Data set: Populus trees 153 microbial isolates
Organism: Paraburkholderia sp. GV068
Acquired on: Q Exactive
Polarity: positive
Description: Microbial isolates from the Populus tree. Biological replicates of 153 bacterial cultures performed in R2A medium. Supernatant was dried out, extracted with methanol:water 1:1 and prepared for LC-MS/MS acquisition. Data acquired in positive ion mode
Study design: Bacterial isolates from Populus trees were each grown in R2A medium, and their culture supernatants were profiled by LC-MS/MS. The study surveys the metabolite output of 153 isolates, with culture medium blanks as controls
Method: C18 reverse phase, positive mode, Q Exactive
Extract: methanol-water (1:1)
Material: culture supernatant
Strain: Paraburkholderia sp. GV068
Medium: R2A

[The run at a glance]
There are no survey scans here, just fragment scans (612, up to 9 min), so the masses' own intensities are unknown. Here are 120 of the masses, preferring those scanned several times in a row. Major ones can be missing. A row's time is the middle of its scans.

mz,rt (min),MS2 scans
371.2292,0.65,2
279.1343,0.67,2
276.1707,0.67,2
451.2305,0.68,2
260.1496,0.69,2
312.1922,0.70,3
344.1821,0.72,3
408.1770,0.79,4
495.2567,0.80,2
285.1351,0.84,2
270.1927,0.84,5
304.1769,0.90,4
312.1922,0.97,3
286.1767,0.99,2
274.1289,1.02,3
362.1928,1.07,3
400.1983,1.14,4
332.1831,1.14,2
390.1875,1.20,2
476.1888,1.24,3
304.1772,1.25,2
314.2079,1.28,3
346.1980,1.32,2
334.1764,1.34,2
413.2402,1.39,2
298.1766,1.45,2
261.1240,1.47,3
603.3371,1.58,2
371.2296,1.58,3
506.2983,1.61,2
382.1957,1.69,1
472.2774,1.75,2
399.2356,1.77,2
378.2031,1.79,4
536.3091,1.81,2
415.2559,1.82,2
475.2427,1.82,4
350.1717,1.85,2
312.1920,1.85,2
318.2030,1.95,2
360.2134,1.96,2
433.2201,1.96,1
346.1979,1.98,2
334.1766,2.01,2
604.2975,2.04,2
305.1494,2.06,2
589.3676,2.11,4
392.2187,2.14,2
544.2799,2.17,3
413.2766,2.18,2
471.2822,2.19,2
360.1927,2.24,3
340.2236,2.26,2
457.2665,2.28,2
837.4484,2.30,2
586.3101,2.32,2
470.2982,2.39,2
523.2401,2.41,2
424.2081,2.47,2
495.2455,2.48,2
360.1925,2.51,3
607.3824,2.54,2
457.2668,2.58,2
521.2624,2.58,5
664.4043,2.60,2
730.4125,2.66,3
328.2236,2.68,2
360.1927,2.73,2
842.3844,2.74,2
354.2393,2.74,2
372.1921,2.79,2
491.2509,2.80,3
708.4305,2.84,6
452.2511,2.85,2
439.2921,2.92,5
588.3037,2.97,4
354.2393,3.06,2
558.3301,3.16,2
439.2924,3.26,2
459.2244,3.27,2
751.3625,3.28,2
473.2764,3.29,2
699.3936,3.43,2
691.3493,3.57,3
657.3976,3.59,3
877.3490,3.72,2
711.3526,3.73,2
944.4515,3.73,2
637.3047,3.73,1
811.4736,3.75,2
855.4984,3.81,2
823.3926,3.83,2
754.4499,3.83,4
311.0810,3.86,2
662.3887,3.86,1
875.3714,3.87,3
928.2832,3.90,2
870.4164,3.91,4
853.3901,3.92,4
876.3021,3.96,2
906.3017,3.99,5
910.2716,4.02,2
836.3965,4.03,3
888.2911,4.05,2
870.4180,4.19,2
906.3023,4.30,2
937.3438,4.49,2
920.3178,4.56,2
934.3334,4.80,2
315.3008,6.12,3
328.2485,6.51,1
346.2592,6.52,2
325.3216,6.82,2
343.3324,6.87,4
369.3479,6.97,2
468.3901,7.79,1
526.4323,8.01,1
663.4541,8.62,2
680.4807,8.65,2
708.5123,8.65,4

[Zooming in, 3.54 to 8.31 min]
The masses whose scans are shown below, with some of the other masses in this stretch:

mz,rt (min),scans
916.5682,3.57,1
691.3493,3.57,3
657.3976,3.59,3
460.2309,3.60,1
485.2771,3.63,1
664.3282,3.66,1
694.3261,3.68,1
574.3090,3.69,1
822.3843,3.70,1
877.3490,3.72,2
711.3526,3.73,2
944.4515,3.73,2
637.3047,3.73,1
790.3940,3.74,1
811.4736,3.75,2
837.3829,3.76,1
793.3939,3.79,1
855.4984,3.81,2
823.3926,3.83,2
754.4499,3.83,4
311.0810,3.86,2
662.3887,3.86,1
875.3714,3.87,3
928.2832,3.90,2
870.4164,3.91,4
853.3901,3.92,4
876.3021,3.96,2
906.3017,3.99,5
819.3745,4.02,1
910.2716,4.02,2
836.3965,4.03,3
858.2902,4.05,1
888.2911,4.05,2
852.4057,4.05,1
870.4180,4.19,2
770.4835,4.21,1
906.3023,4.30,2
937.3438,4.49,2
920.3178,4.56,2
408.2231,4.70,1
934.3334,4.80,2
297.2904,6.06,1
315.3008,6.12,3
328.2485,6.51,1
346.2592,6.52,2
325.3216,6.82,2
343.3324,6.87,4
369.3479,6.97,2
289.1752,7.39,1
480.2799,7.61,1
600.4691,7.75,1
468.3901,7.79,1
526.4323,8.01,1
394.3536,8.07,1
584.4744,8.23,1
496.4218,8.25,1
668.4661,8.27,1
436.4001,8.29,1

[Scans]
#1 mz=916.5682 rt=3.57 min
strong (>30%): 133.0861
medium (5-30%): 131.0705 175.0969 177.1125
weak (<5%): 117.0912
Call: C40H86NO21+; most likely C40H82O21 as [M+NH4]+. No structure assigned.
Candidates for C40H82O21 [M+NH4]+, with the chance of each:
  OCCOCCOCCOCCOCCOCCOCCOCCOCCOCCOCCOCCOCCOCCOCCOCCOCCOCCOCCOCCO 0.46
  none of these 0.54
Peak assignments:
  177.1125 C8H17O4+
  175.0969 C8H15O4+
  133.0861 C6H13O3+
  131.0705 C6H11O3+
  117.0912 C6H13O2+

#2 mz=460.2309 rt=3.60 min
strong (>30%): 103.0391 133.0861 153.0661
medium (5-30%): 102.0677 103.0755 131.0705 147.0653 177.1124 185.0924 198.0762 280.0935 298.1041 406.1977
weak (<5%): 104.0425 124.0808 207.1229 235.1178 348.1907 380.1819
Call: Tentative composition C20H34N3O9+. This ion alone may not settle the call.
Peak assignments:
  406.1977 C20H28N3O6+ (3 H2O lost)
  380.1819 C18H26N3O6+
  348.1907 C18H26N3O4+
  298.1041 C12H16N3O6+ (C8H18O3 lost)
  235.1178 C10H19O6+
  207.1229 C9H19O5+
  198.0762 C9H12NO4+
  185.0924 C8H13N2O3+
  177.1124 C8H17O4+
  153.0661 C7H9N2O2+
  147.0653 C6H11O4+
  133.0861 C6H13O3+
  131.0705 C6H11O3+
  103.0755 C5H11O2+
  103.0391 C4H7O3+

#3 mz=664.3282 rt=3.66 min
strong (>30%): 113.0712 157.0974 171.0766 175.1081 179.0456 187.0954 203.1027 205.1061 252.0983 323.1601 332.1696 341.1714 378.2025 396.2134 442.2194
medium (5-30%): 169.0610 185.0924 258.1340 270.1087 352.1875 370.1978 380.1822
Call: Low-mass fragments fit 171.0766 C7H11N2O3+, 169.0610 C7H9N2O3+, 157.0974 C7H13N2O2+, 113.0712 C5H9N2O+. Ranked ion formulas (unconfirmed): C29H50N3O14+, score 0.46. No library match.

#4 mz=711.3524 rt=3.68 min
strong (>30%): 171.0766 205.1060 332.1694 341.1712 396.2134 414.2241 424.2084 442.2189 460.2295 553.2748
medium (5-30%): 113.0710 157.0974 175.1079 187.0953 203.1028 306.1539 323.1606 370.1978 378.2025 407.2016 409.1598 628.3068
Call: Low-mass fragments fit 171.0766 C7H11N2O3+, 157.0974 C7H13N2O2+, 113.0710 C5H9N2O+. No formula scored well. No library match.

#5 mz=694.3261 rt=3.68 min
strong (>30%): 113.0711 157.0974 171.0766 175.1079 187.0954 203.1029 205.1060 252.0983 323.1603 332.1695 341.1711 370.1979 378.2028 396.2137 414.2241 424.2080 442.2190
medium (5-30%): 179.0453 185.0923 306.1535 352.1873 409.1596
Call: Low-mass fragments fit 171.0766 C7H11N2O3+, 157.0974 C7H13N2O2+, 113.0711 C5H9N2O+. No formula scored well. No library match.

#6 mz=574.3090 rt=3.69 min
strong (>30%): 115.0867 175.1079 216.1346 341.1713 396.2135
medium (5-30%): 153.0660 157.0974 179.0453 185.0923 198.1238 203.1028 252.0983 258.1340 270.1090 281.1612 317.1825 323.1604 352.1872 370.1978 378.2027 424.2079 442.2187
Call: C25H44N5O10+; most likely C25H43N5O10 as [M+H]+. No structure assigned.
Peak assignments:
  442.2187 C20H32N3O8+ (C5H12N2O2 lost)
  424.2079 C20H30N3O7+ (C5H14N2O3 lost)
  396.2135 C19H30N3O6+ (C6H14N2O4 lost)
  378.2027 C19H28N3O5+ (C6H16N2O5 lost)
  370.1978 C17H28N3O6+
  352.1872 C17H26N3O5+
  341.1713 C16H25N2O6+
  323.1604 C16H23N2O5+
  317.1825 C13H25N4O5+
  281.1612 C13H21N4O3+
  270.1090 C11H16N3O5+
  258.1340 C12H20NO5+
  252.0983 C11H14N3O4+
  216.1346 C9H18N3O3+
  203.1028 C8H15N2O4+
  198.1238 C9H16N3O2+
  185.0923 C8H13N2O3+
  179.0453 C8H7N2O3+
  175.1079 C7H15N2O3+
  157.0974 C7H13N2O2+
  153.0660 C7H9N2O2+
  115.0867 C5H11N2O+

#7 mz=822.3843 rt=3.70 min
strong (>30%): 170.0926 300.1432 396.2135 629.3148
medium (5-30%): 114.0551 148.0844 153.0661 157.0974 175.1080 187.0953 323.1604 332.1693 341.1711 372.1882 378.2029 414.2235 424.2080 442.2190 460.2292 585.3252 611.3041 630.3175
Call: Low-mass fragments fit 170.0926 C7H12N3O2+, 157.0974 C7H13N2O2+, 153.0661 C7H9N2O2+, 114.0551 C5H8NO2+. No formula scored well. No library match.

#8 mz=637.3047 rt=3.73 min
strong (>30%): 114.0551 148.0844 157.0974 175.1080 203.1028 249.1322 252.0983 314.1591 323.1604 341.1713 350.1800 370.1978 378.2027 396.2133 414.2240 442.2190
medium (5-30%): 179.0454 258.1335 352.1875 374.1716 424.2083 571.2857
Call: Low-mass fragments fit 157.0974 C7H13N2O2+, 114.0551 C5H8NO2+. No formula scored well. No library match.

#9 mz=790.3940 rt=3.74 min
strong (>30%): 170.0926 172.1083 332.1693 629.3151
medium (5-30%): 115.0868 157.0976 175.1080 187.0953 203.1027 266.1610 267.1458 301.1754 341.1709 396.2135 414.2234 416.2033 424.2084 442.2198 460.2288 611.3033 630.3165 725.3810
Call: Low-mass fragments fit 172.1083 C7H14N3O2+, 170.0926 C7H12N3O2+, 157.0976 C7H13N2O2+, 115.0868 C5H11N2O+. No formula scored well. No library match.

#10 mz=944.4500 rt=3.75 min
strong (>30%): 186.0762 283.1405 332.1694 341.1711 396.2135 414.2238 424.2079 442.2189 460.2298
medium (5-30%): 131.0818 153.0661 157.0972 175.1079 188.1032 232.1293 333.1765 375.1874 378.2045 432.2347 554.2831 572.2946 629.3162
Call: Low-mass fragments fit 157.0972 C7H13N2O2+, 153.0661 C7H9N2O2+, 131.0818 C5H11N2O2+. No formula scored well. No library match.

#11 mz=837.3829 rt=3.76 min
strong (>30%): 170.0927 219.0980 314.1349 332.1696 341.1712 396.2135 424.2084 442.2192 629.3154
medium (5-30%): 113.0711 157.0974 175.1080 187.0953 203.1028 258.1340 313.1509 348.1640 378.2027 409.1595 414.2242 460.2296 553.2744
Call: Low-mass fragments fit 170.0927 C7H12N3O2+, 157.0974 C7H13N2O2+, 113.0711 C5H9N2O+. No formula scored well. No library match.

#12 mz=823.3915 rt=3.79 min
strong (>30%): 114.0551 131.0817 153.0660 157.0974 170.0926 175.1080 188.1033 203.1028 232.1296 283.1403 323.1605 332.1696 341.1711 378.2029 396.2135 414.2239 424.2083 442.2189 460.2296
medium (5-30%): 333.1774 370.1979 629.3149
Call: Low-mass fragments fit 170.0926 C7H12N3O2+, 157.0974 C7H13N2O2+, 153.0660 C7H9N2O2+, 131.0817 C5H11N2O2+, 114.0551 C5H8NO2+. No formula scored well. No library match.

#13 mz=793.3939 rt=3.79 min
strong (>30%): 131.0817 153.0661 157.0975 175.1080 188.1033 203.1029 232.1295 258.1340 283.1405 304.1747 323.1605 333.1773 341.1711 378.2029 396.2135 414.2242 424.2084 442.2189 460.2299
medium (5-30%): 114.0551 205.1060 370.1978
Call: Low-mass fragments fit 157.0975 C7H13N2O2+, 153.0661 C7H9N2O2+, 131.0817 C5H11N2O2+, 114.0551 C5H8NO2+. No formula scored well. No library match.

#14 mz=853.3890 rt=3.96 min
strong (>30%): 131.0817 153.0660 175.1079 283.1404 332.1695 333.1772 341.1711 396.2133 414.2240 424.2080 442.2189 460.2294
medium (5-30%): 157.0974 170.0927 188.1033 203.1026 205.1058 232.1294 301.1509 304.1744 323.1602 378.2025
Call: Tentative composition C32H57N10O17+.
Candidates for C32H56N10O17 [M+H]+, with the chance of each:
  Gramibactin B, CCCCCCCC(=O)NC(C(=O)NC(C(=O)NC(C(=O)NC(CCC[N+]([O-])=NO)C(=O)NCC(=O)NC(CCC[N+]([O-])=NO)C(=O)O)C(C)O)C(C)O)C(O)C(=O)O 0.16
  none of these 0.84
Peak assignments:
  378.2025 C19H28N3O5+
  323.1602 C16H23N2O5+
  301.1509 C12H21N4O5+
  283.1404 C12H19N4O4+
  232.1294 C9H18N3O4+
  203.1026 C8H15N2O4+
  188.1033 C7H14N3O3+
  175.1079 C7H15N2O3+
  170.0927 C7H12N3O2+
  157.0974 C7H13N2O2+
  153.0660 C7H9N2O2+
  131.0817 C5H11N2O2+

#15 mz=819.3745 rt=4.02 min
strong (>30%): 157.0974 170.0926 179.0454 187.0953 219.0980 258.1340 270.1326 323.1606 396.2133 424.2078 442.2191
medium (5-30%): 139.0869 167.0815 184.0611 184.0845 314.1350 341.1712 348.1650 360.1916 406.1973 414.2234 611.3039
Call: Low-mass fragments fit 170.0926 C7H12N3O2+, 167.0815 C8H11N2O2+, 157.0974 C7H13N2O2+, 139.0869 C7H11N2O+. No formula scored well. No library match.

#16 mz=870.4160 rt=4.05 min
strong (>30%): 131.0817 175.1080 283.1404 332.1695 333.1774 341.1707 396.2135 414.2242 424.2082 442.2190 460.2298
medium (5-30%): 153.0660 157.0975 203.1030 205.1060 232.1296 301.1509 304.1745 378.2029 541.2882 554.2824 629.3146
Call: Low-mass fragments fit 157.0975 C7H13N2O2+, 153.0660 C7H9N2O2+, 131.0817 C5H11N2O2+. No formula scored well. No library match.

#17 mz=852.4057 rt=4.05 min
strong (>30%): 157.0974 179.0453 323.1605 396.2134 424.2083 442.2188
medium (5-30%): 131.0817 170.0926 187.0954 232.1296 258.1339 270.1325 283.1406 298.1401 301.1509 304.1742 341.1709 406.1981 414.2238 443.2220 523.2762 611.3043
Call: Low-mass fragments fit 170.0926 C7H12N3O2+, 157.0974 C7H13N2O2+, 131.0817 C5H11N2O2+. No formula scored well. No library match.

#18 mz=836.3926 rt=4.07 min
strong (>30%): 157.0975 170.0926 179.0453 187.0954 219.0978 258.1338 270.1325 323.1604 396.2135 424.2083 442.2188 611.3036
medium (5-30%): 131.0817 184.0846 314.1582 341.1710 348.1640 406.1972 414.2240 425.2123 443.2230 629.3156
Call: Low-mass fragments fit 170.0926 C7H12N3O2+, 157.0975 C7H13N2O2+, 131.0817 C5H11N2O2+. No formula scored well. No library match.

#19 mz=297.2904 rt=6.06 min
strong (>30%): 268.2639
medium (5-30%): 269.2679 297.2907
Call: Tentative composition C18H37N2O+.
Peak assignments:
  297.2907 C18H37N2O+ precursor
  268.2639 C17H34NO+ (CH3N lost)

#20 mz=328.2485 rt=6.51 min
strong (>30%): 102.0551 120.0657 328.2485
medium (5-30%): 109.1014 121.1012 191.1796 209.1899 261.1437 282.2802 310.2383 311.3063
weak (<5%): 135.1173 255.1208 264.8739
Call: A weak lead: FA 14:1 amide of threonine, C18H33NO4, [M+H]+.
Peak assignments:
  328.2485 C18H34NO4+ precursor
  310.2383 C18H32NO3+ (H2O lost)
  209.1899 C14H25O+ (C4H9NO3 lost)
  191.1796 C14H23+ (C4H11NO4 lost)
  135.1173 C10H15+ (C8H19NO4 lost)
  121.1012 C9H13+
  120.0657 C4H10NO3+
  109.1014 C8H13+
  102.0551 C4H8NO2+

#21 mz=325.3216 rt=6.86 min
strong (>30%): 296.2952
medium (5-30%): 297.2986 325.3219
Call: Tentative composition C20H41N2O+.
Peak assignments:
  325.3219 C20H41N2O+ precursor
  296.2952 C19H38NO+ (CH3N lost)

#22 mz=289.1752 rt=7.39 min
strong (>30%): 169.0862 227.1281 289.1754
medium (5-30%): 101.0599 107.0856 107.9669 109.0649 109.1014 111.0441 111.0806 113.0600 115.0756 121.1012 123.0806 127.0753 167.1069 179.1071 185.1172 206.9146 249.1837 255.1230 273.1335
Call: Tentative composition C13H25N2O5+.
Peak assignments:
  289.1754 C13H25N2O5+ precursor
  227.1281 C12H19O4+ (CH6N2O lost)
  185.1172 C10H17O3+ (C3H8N2O2 lost)
  179.1071 C11H15O2+
  169.0862 C9H13O3+ (C4H12N2O2 lost)
  167.1069 C10H15O2+ (C3H10N2O3 lost)
  127.0753 C7H11O2+ (C6H14N2O3 lost)
  123.0806 C8H11O+ (C5H14N2O4 lost)
  121.1012 C9H13+ (C4H12N2O5 lost)
  115.0756 C6H11O2+ (C7H14N2O3 lost)
  113.0600 C6H9O2+ (C7H16N2O3 lost)
  111.0806 C7H11O+ (C6H14N2O4 lost)
  111.0441 C6H7O2+ (C7H18N2O3 lost)
  109.1014 C8H13+ (C5H12N2O5 lost)
  109.0649 C7H9O+ (C6H16N2O4 lost)
  107.0856 C8H11+ (C5H14N2O5 lost)
  101.0599 C5H9O2+ (C8H16N2O3 lost)

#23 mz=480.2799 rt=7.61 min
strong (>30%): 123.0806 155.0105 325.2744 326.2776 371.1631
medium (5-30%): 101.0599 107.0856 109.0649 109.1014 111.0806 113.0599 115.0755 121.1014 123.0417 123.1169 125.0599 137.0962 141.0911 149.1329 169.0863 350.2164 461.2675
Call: Low-mass fragments fit 169.0863 C9H13O3+, 149.1329 C11H17+, 141.0911 C8H13O2+, 137.0962 C9H13O+, 125.0599 C7H9O2+, 123.1169 C9H15+, 123.0806 C8H11O+, 121.1014 C9H13+, 115.0755 C6H11O2+, 113.0599 C6H9O2+, 111.0806 C7H11O+, 109.1014 C8H13+, 109.0649 C7H9O+, 107.0856 C8H11+, 101.0599 C5H9O2+. No formula scored well. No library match.

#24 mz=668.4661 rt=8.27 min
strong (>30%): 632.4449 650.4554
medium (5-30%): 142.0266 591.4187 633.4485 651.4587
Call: Losses from the precursor: H2O to 650.4554, 2 H2O to 632.4449. Ranked ion formulas (unconfirmed): C39H62N3O6+, score 0.08. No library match.

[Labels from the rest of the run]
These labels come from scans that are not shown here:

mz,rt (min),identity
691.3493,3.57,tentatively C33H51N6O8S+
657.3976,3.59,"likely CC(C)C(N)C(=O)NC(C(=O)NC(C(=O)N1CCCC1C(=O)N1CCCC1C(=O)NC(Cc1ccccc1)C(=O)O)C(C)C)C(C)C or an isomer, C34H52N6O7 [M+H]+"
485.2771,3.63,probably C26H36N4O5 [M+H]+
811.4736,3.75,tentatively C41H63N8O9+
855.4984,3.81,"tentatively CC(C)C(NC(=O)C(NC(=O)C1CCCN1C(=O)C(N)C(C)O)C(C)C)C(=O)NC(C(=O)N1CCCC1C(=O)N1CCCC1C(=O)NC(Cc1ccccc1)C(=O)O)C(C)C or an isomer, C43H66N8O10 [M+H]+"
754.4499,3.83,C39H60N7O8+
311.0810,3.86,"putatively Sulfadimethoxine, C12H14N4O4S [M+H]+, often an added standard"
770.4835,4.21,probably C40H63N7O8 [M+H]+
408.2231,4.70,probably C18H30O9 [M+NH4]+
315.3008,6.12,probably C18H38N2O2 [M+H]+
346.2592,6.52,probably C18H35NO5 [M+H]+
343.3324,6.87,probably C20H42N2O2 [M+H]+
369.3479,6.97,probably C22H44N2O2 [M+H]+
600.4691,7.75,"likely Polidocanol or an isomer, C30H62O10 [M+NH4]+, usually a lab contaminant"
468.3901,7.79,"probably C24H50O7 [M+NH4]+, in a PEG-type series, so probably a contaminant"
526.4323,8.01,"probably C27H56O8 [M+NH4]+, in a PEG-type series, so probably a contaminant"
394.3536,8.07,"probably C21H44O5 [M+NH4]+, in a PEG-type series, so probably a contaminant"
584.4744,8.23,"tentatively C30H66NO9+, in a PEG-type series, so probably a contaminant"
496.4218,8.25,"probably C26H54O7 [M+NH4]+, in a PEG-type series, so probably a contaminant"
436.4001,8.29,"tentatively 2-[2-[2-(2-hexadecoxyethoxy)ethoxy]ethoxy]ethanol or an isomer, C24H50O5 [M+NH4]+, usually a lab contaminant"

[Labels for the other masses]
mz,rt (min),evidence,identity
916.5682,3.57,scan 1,probably C40H82O21 [M+NH4]+
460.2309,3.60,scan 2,tentatively C20H34N3O9+
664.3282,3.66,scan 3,unassigned
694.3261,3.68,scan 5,unassigned
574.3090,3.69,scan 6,probably C25H43N5O10 [M+H]+
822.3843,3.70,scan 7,unassigned
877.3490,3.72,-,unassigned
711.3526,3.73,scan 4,unassigned
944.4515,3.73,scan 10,unassigned
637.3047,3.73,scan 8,unassigned
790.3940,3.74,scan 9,unassigned
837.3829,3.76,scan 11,unassigned
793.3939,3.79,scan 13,unassigned
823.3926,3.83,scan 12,unassigned
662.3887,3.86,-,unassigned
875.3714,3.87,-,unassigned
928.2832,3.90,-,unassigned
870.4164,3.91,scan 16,unassigned
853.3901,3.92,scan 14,tentatively C32H57N10O17+
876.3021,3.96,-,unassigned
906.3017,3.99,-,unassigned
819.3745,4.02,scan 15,unassigned
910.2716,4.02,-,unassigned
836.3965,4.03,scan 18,unassigned
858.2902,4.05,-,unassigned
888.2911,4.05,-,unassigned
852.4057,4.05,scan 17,unassigned
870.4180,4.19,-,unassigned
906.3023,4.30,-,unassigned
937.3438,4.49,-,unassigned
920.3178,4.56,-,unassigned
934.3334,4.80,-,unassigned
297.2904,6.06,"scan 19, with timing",probably [M+H-H2O]+ of the molecule that gives 315.3008 (C18H38N2O2)
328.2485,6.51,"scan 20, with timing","tentatively FA 14:1 amide of threonine, C18H33NO4 [M+H]+, though it may just be [M+H-H2O]+ of the molecule that gives 346.2592 (C18H35NO5)"
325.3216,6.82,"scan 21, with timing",probably [M+H-H2O]+ of the molecule that gives 343.3324 (C20H42N2O2)
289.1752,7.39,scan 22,tentatively C13H25N2O5+
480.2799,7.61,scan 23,unassigned
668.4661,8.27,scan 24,unassigned

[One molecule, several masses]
- At 6.12 min, 2 masses probably come from one molecule, C18H38N2O2: 315.3008 [M+H]+ and 297.2904 [M+H-H2O]+.
- At 6.87 min, 2 masses probably come from one molecule, C20H42N2O2: 343.3324 [M+H]+ and 325.3216 [M+H-H2O]+.